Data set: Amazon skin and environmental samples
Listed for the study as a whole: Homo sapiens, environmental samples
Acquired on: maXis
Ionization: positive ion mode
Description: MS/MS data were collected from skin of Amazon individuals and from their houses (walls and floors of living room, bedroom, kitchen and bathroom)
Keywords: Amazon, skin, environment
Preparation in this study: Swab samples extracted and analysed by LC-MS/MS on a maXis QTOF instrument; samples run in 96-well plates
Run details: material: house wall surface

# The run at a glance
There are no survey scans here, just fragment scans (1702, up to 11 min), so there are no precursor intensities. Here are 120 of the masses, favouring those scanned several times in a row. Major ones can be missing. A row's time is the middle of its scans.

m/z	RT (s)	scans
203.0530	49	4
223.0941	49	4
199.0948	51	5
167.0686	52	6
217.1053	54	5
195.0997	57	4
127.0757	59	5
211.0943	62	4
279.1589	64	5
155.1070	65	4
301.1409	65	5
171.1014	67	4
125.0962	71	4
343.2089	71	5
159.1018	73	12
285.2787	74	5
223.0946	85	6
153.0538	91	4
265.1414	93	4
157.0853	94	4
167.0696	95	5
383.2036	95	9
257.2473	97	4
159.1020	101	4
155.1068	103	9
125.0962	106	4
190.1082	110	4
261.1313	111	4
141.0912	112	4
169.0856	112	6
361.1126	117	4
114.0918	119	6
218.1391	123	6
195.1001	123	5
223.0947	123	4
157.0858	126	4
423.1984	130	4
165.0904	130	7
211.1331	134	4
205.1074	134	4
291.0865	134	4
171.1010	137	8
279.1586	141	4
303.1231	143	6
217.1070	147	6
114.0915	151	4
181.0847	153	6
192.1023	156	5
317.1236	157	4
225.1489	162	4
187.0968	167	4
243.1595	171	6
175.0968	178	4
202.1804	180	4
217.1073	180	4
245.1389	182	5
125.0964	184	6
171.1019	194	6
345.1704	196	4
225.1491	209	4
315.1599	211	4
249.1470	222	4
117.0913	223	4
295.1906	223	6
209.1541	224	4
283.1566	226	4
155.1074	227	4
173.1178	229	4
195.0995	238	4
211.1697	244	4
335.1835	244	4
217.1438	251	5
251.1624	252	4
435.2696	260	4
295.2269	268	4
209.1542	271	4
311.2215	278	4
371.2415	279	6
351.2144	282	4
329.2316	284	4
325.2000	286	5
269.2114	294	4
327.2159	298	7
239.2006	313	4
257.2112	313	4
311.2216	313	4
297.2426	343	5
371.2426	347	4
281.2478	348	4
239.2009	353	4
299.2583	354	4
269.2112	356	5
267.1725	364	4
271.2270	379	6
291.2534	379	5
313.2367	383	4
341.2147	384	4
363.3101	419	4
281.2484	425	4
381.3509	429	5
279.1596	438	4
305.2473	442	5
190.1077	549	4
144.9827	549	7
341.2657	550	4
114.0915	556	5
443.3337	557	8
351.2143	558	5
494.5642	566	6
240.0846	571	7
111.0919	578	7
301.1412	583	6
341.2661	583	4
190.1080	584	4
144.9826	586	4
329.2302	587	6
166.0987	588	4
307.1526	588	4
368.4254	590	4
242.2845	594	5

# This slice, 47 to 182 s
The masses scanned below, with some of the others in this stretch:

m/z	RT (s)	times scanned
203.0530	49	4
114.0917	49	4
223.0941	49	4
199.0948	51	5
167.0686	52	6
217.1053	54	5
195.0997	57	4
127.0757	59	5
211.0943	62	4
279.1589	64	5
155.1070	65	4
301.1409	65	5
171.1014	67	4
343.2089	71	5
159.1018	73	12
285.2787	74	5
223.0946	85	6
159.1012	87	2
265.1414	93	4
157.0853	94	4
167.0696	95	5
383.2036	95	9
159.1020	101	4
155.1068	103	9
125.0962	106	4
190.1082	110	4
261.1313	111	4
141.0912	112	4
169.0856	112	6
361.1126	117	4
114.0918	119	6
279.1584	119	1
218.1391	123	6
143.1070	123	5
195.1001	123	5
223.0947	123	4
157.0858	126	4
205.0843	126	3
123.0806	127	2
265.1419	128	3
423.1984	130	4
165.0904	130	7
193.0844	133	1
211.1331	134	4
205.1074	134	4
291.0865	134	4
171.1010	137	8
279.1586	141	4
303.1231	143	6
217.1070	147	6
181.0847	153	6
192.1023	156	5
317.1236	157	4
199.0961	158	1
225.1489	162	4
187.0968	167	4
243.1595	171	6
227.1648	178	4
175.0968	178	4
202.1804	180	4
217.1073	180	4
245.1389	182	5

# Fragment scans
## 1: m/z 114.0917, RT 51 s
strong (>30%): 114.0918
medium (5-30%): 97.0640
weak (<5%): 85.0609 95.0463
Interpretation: The ion is C6H12NO+. (p = 0.99).
Fragment ions:
  m/z 97.0640 C6H9O+ (loss of NH3)
  m/z 114.0918 C6H12NO+ (precursor)

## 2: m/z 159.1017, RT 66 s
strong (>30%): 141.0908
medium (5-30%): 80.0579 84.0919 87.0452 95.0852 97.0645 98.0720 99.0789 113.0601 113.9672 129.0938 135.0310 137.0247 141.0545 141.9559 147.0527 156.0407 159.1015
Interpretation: The ion is C8H15O3+. (p = 0.98).
Fragment ions:
  m/z 95.0852 C7H11+ (loss of CH2O2 + H2O)
  m/z 97.0645 C6H9O+ (loss of C2H6O2)
  m/z 113.0601 C6H9O2+ (loss of C2H6O)
  m/z 141.0908 C8H13O2+ (loss of H2O)
  m/z 159.1015 C8H15O3+ (precursor)

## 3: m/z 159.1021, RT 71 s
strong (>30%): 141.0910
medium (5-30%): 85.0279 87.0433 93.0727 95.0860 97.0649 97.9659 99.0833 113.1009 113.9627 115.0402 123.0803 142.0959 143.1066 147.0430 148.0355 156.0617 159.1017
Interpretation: The ion is C8H15O3+. (p = 0.99).
Fragment ions:
  m/z 85.0279 C4H5O2+ (loss of C4H10O)
  m/z 87.0433 C4H7O2+ (loss of C4H8O)
  m/z 95.0860 C7H11+ (loss of CH2O2 + H2O)
  m/z 97.0649 C6H9O+ (loss of C2H6O2)
  m/z 123.0803 C8H11O+ (loss of 2 H2O)
  m/z 141.0910 C8H13O2+ (loss of H2O)
  m/z 159.1017 C8H15O3+ (precursor)

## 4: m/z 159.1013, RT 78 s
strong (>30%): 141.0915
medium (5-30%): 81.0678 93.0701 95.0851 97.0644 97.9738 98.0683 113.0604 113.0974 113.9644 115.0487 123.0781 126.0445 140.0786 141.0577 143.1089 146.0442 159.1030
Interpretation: The ion is C8H15O3+. (p = 1.00).
Fragment ions:
  m/z 93.0701 C7H9+
  m/z 95.0851 C7H11+ (loss of CH2O2 + H2O)
  m/z 97.0644 C6H9O+ (loss of C2H6O2)
  m/z 113.0604 C6H9O2+ (loss of C2H6O)
  m/z 141.0915 C8H13O2+ (loss of H2O)
  m/z 159.1030 C8H15O3+ (precursor)

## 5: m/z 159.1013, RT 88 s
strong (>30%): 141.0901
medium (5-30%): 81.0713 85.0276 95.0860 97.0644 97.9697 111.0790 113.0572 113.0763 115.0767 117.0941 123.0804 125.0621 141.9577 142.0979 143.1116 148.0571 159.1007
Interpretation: The ion is C8H15O3+. (p = 0.94).
Fragment ions:
  m/z 85.0276 C4H5O2+ (loss of C4H10O)
  m/z 95.0860 C7H11+ (loss of CH2O2 + H2O)
  m/z 97.0644 C6H9O+ (loss of C2H6O2)
  m/z 123.0804 C8H11O+ (loss of 2 H2O)
  m/z 141.0901 C8H13O2+ (loss of H2O)
  m/z 159.1007 C8H15O3+ (precursor)

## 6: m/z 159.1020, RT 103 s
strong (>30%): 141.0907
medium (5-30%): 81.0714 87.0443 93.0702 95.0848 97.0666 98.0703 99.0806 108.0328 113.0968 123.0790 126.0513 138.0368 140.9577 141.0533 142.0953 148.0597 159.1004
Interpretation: The ion is C8H15O3+. (p = 0.99).
Fragment ions:
  m/z 87.0443 C4H7O2+ (loss of C4H8O)
  m/z 93.0702 C7H9+
  m/z 95.0848 C7H11+ (loss of CH2O2 + H2O)
  m/z 99.0806 C6H11O+ (loss of C2H4O2)
  m/z 113.0968 C7H13O+ (loss of CH2O2)
  m/z 141.0907 C8H13O2+ (loss of H2O)
  m/z 159.1004 C8H15O3+ (precursor)

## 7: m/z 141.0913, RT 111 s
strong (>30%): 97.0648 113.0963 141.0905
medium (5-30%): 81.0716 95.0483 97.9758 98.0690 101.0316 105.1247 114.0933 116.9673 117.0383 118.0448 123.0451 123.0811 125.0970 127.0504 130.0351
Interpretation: The ion is C8H13O2+. (p = 0.98).
Fragment ions:
  m/z 95.0483 C6H7O+ (loss of C2H6O)
  m/z 97.0648 C6H9O+ (loss of C2H4O)
  m/z 113.0963 C7H13O+ (loss of CO)
  m/z 123.0811 C8H11O+ (loss of H2O)
  m/z 141.0905 C8H13O2+ (precursor)

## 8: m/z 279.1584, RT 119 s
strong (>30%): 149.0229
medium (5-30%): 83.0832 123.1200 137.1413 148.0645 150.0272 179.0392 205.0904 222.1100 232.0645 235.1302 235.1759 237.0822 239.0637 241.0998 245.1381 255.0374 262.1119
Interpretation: Tentatively Dibutyl phthalate, CCCCOC(=O)c1ccccc1C(=O)OCCCC or a related isomer (C16H22O4, [M+H]+). (p = 0.52).
Structure candidates for C16H22O4 [M+H]+, most likely first:
  10% Dibutyl phthalate, CCCCOC(=O)c1ccccc1C(=O)OCCCC
  3% Dibutyl terephthalate, CCCCOC(=O)c1ccc(C(=O)OCCCC)cc1
  3% Diisobutyl phthalate, CC(C)COC(=O)c1ccccc1C(=O)OCC(C)C
  3% Octyl hydrogen phthalate, CCCCCCCCOC(=O)c1ccccc1C(=O)O
  81% something else
Fragment ions:
  m/z 149.0229 C8H5O3+

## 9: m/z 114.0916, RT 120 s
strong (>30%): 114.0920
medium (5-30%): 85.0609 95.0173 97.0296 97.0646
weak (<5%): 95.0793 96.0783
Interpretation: Ion formula probably C6H12NO+.

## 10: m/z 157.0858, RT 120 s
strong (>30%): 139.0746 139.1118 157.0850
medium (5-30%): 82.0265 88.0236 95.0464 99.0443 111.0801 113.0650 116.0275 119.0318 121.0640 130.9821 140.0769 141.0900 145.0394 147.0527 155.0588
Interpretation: The ion is C8H13O3+. Much of the strong signal is not assigned to this ion.

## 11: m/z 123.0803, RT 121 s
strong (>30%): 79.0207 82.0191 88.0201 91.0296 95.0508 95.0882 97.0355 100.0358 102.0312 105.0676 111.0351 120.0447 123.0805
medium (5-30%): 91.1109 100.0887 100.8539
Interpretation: Ion C8H11O+, likely [M+H]+ of C8H10O; structure open. Much of the strong signal is not assigned to this ion.

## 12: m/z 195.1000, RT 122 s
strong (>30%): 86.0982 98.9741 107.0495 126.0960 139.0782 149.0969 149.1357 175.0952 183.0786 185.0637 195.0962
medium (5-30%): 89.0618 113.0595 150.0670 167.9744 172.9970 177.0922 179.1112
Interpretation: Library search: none. No formula scored well. Fragments with one fitting formula: 107.0495 C7H7O+.

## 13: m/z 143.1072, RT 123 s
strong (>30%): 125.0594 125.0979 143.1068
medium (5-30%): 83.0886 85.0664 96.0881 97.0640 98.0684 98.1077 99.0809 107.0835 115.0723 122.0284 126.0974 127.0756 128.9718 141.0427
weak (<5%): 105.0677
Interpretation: Ion C8H15O2+, likely [M+H]+ of C8H14O2; structure open.

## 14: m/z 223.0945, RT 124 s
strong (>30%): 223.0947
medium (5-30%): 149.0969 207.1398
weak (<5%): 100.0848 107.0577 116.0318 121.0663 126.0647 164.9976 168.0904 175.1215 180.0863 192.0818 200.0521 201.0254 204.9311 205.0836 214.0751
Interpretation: Ion formula probably C10H16NaO4+.

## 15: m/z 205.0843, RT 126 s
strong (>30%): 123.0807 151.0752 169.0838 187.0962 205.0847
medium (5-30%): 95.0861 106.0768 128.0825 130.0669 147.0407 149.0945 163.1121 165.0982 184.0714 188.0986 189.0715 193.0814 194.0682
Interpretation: Ion formula probably C10H14NaO3+. This scan alone may not settle the call. Much of the strong signal is not assigned to this ion.

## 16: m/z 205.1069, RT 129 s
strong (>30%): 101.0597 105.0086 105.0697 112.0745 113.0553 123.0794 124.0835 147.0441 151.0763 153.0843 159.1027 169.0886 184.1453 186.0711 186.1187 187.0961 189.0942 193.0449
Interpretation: Ion formula probably C9H17O5+. Much of the strong signal is not assigned to this ion.

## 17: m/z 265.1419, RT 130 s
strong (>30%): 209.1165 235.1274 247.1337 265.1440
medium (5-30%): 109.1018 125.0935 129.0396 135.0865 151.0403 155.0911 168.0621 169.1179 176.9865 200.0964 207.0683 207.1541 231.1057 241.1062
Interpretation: Ion formula probably C15H21O4+. This scan alone may not settle the call. Much of the strong signal is not assigned to this ion.

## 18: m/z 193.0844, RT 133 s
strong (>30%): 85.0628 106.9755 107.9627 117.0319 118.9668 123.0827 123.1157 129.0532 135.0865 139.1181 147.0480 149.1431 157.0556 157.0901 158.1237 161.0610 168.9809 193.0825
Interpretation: Ion formula probably C9H14NaO3+. Another ion of the same compound would help confirm this.

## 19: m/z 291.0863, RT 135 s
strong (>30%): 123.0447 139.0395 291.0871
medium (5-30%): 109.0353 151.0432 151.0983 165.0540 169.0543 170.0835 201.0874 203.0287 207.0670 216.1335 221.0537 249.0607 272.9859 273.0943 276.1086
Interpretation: The ion is C15H15O6+. (p = 1.00).
Structure candidates for C15H14O6 [M+H]+, most likely first:
  24% epicatechin, Oc1cc(O)c2c(c1)OC(c1ccc(O)c(O)c1)C(O)C2
  7% 2-(2,3-dihydroxyphenyl)-3,4-dihydro-2H-chromene-3,5,7-triol, Oc1cc(O)c2c(c1)OC(c1cccc(O)c1O)C(O)C2
  69% something else
Fragment ions:
  m/z 123.0447 C7H7O2+
  m/z 139.0395 C7H7O3+
  m/z 165.0540 C9H9O3+
  m/z 291.0871 C15H15O6+ (precursor)

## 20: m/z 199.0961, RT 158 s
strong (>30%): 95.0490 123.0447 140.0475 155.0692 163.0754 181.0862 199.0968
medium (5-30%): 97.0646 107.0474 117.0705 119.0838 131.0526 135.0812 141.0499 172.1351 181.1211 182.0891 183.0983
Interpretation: The ion is C10H15O4+. (p = 0.97).
Fragment ions:
  m/z 95.0490 C6H7O+
  m/z 97.0646 C6H9O+
  m/z 117.0705 C9H9+
  m/z 123.0447 C7H7O2+ (loss of C3H8O2)
  m/z 135.0812 C9H11O+ (loss of CH2O2 + H2O)
  m/z 140.0475 C7H8O3+•
  m/z 163.0754 C10H11O2+ (loss of 2 H2O)
  m/z 181.0862 C10H13O3+ (loss of H2O)
  m/z 199.0968 C10H15O4+ (precursor)

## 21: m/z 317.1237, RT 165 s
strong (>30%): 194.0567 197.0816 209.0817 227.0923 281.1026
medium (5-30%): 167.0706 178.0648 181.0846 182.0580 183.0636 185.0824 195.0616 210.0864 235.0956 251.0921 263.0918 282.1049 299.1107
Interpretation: Ion C14H21O8+, likely [M+H]+ of C14H20O8; structure open. (p = 0.98).
Fragment ions:
  m/z 167.0706 C9H11O3+
  m/z 182.0580 C9H10O4+•
  m/z 194.0567 C10H10O4+•
  m/z 197.0816 C10H13O4+
  m/z 209.0817 C11H13O4+
  m/z 227.0923 C11H15O5+ (loss of C3H6O3)
  m/z 235.0956 C13H15O4+
  m/z 251.0921 C13H15O5+
  m/z 263.0918 C14H15O5+ (loss of 3 H2O)
  m/z 281.1026 C14H17O6+ (loss of 2 H2O)
  m/z 299.1107 C14H19O7+ (loss of H2O)

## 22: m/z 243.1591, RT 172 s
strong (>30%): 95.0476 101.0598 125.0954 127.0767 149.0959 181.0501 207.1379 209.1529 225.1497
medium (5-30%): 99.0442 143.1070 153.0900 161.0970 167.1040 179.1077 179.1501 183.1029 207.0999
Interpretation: Ion C13H23O4+, likely [M+H]+ of C13H22O4; structure open. (p = 0.91).
Fragment ions:
  m/z 99.0442 C5H7O2+
  m/z 101.0598 C5H9O2+
  m/z 125.0954 C8H13O+
  m/z 143.1070 C8H15O2+
  m/z 149.0959 C10H13O+
  m/z 153.0900 C9H13O2+ (loss of C4H10O2)
  m/z 161.0970 C11H13O+
  m/z 179.1077 C11H15O2+
  m/z 207.1379 C13H19O2+ (loss of 2 H2O)
  m/z 225.1497 C13H21O3+ (loss of H2O)

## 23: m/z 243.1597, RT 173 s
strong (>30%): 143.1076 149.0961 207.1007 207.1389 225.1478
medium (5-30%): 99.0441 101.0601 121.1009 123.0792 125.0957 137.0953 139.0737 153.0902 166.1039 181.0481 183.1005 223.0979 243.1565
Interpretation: Ion C13H23O4+, likely [M+H]+ of C13H22O4; structure open. (p = 0.91).
Fragment ions:
  m/z 99.0441 C5H7O2+
  m/z 101.0601 C5H9O2+
  m/z 121.1009 C9H13+
  m/z 125.0957 C8H13O+
  m/z 137.0953 C9H13O+
  m/z 143.1076 C8H15O2+
  m/z 149.0961 C10H13O+
  m/z 153.0902 C9H13O2+ (loss of C4H10O2)
  m/z 183.1005 C10H15O3+ (loss of C3H8O)
  m/z 207.1389 C13H19O2+ (loss of 2 H2O)
  m/z 225.1478 C13H21O3+ (loss of H2O)
  m/z 243.1565 C13H23O4+ (precursor)

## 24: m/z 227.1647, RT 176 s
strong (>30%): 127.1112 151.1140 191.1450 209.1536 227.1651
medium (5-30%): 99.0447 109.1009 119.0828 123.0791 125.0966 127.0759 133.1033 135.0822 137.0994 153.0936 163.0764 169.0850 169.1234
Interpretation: Ion C13H23O3+, likely [M+H]+ of C13H22O3; structure open. (p = 0.91).
Fragment ions:
  m/z 99.0447 C5H7O2+
  m/z 109.1009 C8H13+
  m/z 125.0966 C8H13O+
  m/z 127.0759 C7H11O2+
  m/z 127.1112 C8H15O+
  m/z 169.0850 C9H13O3+ (loss of C4H10)
  m/z 169.1234 C10H17O2+ (loss of C3H6O)
  m/z 209.1536 C13H21O2+ (loss of H2O)
  m/z 227.1651 C13H23O3+ (precursor)

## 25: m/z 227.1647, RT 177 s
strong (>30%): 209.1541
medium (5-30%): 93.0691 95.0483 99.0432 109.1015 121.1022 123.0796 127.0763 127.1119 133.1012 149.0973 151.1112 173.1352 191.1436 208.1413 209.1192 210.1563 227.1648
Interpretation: The ion is C13H23O3+. (p = 1.00).
Fragment ions:
  m/z 93.0691 C7H9+
  m/z 95.0483 C6H7O+
  m/z 99.0432 C5H7O2+
  m/z 109.1015 C8H13+
  m/z 121.1022 C9H13+
  m/z 123.0796 C8H11O+
  m/z 127.0763 C7H11O2+
  m/z 127.1119 C8H15O+
  m/z 133.1012 C10H13+
  m/z 151.1112 C10H15O+ (loss of C3H8O2)
  m/z 191.1436 C13H19O+ (loss of 2 H2O)
  m/z 209.1541 C13H21O2+ (loss of H2O)
  m/z 227.1648 C13H23O3+ (precursor)

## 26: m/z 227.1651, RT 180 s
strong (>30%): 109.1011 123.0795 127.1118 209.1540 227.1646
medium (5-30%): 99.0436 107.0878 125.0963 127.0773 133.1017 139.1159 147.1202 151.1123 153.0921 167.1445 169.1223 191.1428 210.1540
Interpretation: The ion is C13H23O3+. (p = 1.00).
Fragment ions:
  m/z 99.0436 C5H7O2+
  m/z 109.1011 C8H13+
  m/z 123.0795 C8H11O+
  m/z 125.0963 C8H13O+
  m/z 127.1118 C8H15O+
  m/z 133.1017 C10H13+
  m/z 151.1123 C10H15O+ (loss of C3H8O2)
  m/z 169.1223 C10H17O2+ (loss of C3H6O)
  m/z 191.1428 C13H19O+ (loss of 2 H2O)
  m/z 209.1540 C13H21O2+ (loss of H2O)
  m/z 227.1646 C13H23O3+ (precursor)

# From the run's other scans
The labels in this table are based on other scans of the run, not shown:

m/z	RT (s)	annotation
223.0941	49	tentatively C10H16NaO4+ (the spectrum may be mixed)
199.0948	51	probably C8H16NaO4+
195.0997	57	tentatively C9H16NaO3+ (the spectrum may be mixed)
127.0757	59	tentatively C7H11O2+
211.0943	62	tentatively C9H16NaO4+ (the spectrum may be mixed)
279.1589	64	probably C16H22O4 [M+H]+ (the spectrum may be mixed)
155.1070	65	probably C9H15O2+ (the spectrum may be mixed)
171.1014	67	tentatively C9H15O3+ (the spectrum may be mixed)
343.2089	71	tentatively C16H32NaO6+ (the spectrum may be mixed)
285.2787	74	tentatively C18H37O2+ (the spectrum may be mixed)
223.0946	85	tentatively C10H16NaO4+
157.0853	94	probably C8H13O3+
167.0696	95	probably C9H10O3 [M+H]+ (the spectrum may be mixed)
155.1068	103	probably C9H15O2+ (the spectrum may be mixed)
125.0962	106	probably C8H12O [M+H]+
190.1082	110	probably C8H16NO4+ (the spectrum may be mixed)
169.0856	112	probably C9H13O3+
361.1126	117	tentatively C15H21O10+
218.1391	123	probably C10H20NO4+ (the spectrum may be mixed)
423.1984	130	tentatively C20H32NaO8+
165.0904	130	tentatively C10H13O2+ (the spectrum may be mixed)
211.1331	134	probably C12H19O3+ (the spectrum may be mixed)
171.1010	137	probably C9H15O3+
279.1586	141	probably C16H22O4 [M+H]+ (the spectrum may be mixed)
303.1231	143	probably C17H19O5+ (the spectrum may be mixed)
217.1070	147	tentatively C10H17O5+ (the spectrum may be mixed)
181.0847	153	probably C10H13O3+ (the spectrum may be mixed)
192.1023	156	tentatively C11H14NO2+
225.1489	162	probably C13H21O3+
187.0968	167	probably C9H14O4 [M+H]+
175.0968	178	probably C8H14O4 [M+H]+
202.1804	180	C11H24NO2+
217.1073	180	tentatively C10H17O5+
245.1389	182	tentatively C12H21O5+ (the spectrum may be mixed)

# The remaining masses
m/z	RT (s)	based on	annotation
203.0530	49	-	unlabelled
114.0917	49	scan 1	C6H12NO+
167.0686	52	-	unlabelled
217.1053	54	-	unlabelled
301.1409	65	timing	probably [M+Na]+ of the molecule that gives 279.1589 (C16H22O4)
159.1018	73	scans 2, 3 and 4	C8H15O3+
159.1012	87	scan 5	C8H15O3+
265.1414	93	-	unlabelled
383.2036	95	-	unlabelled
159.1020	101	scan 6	C8H15O3+
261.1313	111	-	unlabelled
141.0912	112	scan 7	C8H13O2+
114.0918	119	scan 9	tentatively C6H12NO+
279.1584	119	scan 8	tentatively Dibutyl phthalate or an isomer, C16H22O4 [M+H]+, usually a lab contaminant
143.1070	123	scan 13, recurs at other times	probably C8H14O2 [M+H]+ (perhaps background, or a peak's tail)
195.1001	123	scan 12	unlabelled
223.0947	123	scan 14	tentatively C10H16NaO4+
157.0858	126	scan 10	probably C8H13O3+ (the spectrum may be mixed)
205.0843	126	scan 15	tentatively C10H14NaO3+ (the spectrum may be mixed)
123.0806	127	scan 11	probably C8H10O [M+H]+ (the spectrum may be mixed)
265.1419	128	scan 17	tentatively C15H21O4+ (the spectrum may be mixed)
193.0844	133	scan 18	tentatively C9H14NaO3+
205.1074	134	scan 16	tentatively C9H17O5+ (the spectrum may be mixed)
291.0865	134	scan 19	C15H15O6+
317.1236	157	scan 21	probably C14H20O8 [M+H]+
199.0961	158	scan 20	C10H15O4+
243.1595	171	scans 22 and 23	probably C13H22O4 [M+H]+
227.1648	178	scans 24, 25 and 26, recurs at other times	probably C13H22O3 [M+H]+ (perhaps background, or a peak's tail)

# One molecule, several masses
- At 64 s, 2 masses probably come from one molecule, C16H22O4: 279.1589 [M+H]+ and 301.1409 [M+Na]+.